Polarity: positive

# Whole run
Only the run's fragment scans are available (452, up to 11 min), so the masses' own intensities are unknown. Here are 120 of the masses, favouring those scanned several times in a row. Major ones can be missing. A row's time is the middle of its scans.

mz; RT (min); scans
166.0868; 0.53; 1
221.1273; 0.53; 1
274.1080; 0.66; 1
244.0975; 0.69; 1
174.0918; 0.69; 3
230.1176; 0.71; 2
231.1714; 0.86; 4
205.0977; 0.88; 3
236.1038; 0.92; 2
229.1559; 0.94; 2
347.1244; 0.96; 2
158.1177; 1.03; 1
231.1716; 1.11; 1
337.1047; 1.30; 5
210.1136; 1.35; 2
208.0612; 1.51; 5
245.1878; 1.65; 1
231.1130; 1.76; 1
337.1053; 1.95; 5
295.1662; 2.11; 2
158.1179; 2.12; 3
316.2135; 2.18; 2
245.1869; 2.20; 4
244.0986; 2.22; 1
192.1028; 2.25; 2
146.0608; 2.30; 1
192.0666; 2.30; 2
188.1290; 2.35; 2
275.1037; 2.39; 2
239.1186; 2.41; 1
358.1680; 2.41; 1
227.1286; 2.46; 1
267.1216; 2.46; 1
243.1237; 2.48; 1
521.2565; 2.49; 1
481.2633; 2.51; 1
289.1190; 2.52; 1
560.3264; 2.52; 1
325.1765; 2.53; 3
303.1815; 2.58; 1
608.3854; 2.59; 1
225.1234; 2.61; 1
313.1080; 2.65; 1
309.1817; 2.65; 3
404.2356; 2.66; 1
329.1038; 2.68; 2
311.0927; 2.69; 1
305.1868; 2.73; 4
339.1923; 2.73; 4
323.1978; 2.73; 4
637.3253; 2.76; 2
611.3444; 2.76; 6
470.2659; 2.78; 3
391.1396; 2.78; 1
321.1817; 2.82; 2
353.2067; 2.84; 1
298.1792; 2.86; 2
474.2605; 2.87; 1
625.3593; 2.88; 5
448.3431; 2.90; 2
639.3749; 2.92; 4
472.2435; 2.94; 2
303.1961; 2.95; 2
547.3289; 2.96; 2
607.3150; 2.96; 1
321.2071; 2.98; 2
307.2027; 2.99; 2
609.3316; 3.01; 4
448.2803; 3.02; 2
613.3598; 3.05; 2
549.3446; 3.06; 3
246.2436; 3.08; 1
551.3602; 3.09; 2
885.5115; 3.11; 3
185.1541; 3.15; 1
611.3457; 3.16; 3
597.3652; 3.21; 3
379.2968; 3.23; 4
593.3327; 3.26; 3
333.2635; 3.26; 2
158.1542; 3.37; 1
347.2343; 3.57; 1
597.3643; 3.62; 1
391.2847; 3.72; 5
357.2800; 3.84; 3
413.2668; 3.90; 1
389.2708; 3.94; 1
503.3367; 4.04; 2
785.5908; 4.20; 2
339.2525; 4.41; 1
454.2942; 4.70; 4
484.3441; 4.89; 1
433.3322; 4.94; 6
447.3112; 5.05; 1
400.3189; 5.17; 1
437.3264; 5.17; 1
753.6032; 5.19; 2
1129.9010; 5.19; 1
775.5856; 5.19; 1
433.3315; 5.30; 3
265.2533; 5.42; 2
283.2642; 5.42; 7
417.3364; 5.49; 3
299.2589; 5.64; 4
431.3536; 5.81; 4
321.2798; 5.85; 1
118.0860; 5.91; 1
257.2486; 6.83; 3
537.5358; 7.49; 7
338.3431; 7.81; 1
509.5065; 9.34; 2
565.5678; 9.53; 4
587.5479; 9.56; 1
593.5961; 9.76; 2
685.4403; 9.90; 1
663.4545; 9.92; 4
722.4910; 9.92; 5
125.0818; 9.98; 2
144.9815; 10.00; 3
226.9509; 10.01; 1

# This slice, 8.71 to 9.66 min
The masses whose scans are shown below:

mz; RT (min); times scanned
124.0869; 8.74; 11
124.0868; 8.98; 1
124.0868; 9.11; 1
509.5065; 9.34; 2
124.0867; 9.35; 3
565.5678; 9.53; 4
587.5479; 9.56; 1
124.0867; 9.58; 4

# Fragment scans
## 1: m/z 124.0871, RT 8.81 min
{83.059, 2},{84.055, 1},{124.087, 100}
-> The ion is C6H10N3+. A better scan would help confirm this.

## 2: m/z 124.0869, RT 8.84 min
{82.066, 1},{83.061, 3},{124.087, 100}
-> The ion is C6H10N3+. A better scan would help confirm this.
Assigned peaks:
- 83.061 C4H7N2+ loss of C2H3N
- 124.087 precursor

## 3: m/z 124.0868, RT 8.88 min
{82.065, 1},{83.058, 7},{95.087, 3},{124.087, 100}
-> Ion formula probably C6H10N3+.

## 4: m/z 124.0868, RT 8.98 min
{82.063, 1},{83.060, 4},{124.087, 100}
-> The ion is C6H10N3+.
Assigned peaks:
- 83.060 C4H7N2+ loss of C2H3N
- 124.087 precursor

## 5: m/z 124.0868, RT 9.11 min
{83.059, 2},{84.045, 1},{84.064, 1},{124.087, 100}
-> Ion formula probably C6H10N3+. A better scan would help confirm this.

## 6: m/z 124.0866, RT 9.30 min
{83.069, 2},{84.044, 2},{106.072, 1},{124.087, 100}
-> Ion formula probably C6H10N3+.

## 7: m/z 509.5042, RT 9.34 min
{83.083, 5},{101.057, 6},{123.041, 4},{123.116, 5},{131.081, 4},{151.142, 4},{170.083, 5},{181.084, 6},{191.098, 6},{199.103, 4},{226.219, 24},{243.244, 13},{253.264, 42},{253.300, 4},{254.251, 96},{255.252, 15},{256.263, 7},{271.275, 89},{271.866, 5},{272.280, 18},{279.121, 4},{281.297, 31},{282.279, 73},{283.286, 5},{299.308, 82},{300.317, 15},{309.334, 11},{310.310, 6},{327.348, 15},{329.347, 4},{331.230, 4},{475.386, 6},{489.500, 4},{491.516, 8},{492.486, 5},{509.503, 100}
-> The ion is C32H65N2O2+. A better scan would help confirm this.

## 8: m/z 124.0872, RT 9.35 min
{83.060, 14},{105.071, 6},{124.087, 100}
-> The ion is C6H10N3+. A better scan would help confirm this.
Assigned peaks:
- 83.060 C4H7N2+ loss of C2H3N
- 124.087 precursor

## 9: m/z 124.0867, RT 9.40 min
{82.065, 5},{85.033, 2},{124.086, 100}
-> Ion C6H10N3+, likely [M+H]+ of C6H9N3; structure open. A better scan would help confirm this.
Chance of each structure for C6H9N3 [M+H]+:
- 2-amino-4,6-dimethylpyrimidine, Cc1cc(C)nc(N)n1 37%
- 2,5-dimethylpyrimidin-4-amine, Cc1ncc(C)c(N)n1 19%
- other 44%
Assigned peaks:
- 82.065 C5H8N+ loss of CH2N2
- 124.086 precursor

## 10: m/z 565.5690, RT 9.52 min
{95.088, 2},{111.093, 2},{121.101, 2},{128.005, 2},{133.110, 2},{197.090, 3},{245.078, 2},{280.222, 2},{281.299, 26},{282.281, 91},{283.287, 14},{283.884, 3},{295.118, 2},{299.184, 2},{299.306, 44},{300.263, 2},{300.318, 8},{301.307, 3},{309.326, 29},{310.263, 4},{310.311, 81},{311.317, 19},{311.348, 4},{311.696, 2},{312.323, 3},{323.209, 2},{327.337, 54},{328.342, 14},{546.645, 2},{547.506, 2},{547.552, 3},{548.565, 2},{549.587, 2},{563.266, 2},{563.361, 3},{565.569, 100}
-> [M+H]+ of C36H72N2O2; probably N-[2-(hexadecanoylamino)ethyl]octadecanamide, CCCCCCCCCCCCCCCCCC(=O)NCCNC(=O)CCCCCCCCCCCCCCC or a near isomer.
Assigned peaks:
- 282.281 C18H36NO+
- 299.306 C18H39N2O+
- 309.326 C20H41N2+
- 310.311 C20H40NO+
- 327.337 C20H43N2O+
- 565.569 precursor

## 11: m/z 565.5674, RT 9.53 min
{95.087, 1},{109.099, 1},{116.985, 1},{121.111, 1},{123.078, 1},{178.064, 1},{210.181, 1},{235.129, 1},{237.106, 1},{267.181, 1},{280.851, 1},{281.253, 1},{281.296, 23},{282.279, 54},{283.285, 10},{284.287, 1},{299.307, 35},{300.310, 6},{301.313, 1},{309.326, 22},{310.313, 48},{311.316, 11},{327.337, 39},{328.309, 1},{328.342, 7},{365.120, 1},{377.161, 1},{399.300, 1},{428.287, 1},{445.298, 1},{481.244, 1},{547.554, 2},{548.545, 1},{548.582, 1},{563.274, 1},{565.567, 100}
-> [M+H]+ of C36H72N2O2; probably N-[2-(hexadecanoylamino)ethyl]octadecanamide, CCCCCCCCCCCCCCCCCC(=O)NCCNC(=O)CCCCCCCCCCCCCCC or a near isomer.
Assigned peaks:
- 281.296 C18H37N2+
- 282.279 C18H36NO+
- 299.307 C18H39N2O+
- 309.326 C20H41N2+
- 327.337 C20H43N2O+
- 547.554 C36H71N2O+ loss of H2O
- 565.567 precursor

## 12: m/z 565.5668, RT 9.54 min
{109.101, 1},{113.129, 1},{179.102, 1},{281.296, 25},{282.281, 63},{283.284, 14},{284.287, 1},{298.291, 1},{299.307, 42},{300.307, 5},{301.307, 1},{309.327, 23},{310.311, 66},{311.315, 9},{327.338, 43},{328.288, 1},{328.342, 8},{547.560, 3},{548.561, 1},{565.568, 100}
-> [M+H]+ of C36H72N2O2; probably N-[2-(hexadecanoylamino)ethyl]octadecanamide, CCCCCCCCCCCCCCCCCC(=O)NCCNC(=O)CCCCCCCCCCCCCCC or a near isomer. Likely class: Fatty Acyls.
Assigned peaks:
- 281.296 C18H37N2+
- 282.281 C18H36NO+
- 299.307 C18H39N2O+
- 309.327 C20H41N2+
- 310.311 C20H40NO+
- 327.338 C20H43N2O+
- 565.568 precursor

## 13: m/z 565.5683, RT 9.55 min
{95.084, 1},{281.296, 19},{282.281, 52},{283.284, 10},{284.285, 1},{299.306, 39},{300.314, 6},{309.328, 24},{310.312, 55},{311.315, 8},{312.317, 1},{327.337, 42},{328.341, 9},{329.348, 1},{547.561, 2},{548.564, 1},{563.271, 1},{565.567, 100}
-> [M+H]+ of C36H72N2O2; probably N-[2-(hexadecanoylamino)ethyl]octadecanamide, CCCCCCCCCCCCCCCCCC(=O)NCCNC(=O)CCCCCCCCCCCCCCC or a near isomer. Likely class: Fatty Acyls.
Assigned peaks:
- 281.296 C18H37N2+
- 282.281 C18H36NO+
- 299.306 C18H39N2O+
- 309.328 C20H41N2+
- 310.312 C20H40NO+
- 327.337 C20H43N2O+
- 565.567 precursor

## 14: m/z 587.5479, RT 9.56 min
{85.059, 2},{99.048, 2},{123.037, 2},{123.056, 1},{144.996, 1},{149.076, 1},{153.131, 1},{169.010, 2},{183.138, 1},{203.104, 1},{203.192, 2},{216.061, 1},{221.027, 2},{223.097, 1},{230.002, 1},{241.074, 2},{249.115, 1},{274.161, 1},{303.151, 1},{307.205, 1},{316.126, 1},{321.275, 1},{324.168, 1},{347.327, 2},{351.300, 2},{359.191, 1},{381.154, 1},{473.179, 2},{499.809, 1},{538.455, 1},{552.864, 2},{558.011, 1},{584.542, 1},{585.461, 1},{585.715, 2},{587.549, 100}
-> Elutes with scan 10, and the two masses fit one molecule, C36H72N2O2, as [M+H]+ there and [M+Na]+ here. The ion is then C36H72N2NaO2+.

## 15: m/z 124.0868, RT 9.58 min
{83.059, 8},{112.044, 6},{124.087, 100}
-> The ion is C6H10N3+. A better scan would help confirm this.
Assigned peaks:
- 83.059 C4H7N2+ loss of C2H3N
- 124.087 precursor

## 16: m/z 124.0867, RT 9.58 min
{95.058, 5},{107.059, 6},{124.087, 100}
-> Ion C6H10N3+, likely [M+H]+ of C6H9N3; structure open. A better scan would help confirm this.
Chance of each structure for C6H9N3 [M+H]+:
- 2-methyl-5H-1,4-diazepin-6-amine, CC1=NC=C(N)CN=C1 5%
- 2,3,4,5-tetrahydro-1H-imidazo[4,5-b]pyridine, C1=CC2=C(NC1)NCN2 5%
- c1nc2c([nH]1)CCNC2 3%
- other 87%
Assigned peaks:
- 107.059 C6H7N2+ loss of NH3
- 124.087 precursor

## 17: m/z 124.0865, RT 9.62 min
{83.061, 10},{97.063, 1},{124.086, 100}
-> The ion is C6H10N3+. A better scan would help confirm this.
Assigned peaks:
- 83.061 C4H7N2+ loss of C2H3N
- 124.086 precursor

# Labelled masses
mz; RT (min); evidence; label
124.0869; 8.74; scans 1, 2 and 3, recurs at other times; probably C6H10N3+ (perhaps background, or a peak's tail)
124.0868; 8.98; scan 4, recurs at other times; C6H10N3+ (perhaps background, or a peak's tail)
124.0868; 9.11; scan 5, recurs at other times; tentatively C6H10N3+ (perhaps background, or a peak's tail)
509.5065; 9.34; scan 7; probably C32H65N2O2+
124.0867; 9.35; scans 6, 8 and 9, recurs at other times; probably C6H9N3 [M+H]+ (perhaps background, or a peak's tail)
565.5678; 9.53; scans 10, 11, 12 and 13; likely N-[2-(hexadecanoylamino)ethyl]octadecanamide or an isomer, C36H72N2O2 [M+H]+, usually a lab contaminant
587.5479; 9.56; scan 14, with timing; probably [M+Na]+ of the molecule that gives 565.5678 (likely N-[2-(hexadecanoylamino)ethyl]octadecanamide or an isomer), usually a lab contaminant
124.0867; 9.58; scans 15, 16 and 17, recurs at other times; probably C6H9N3 [M+H]+ (perhaps background, or a peak's tail)

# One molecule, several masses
- At 9.53 min, 2 masses probably come from one molecule, likely N-[2-(hexadecanoylamino)ethyl]octadecanamide or an isomer (C36H72N2O2), usually a lab contaminant: 565.5678 [M+H]+ and 587.5479 [M+Na]+.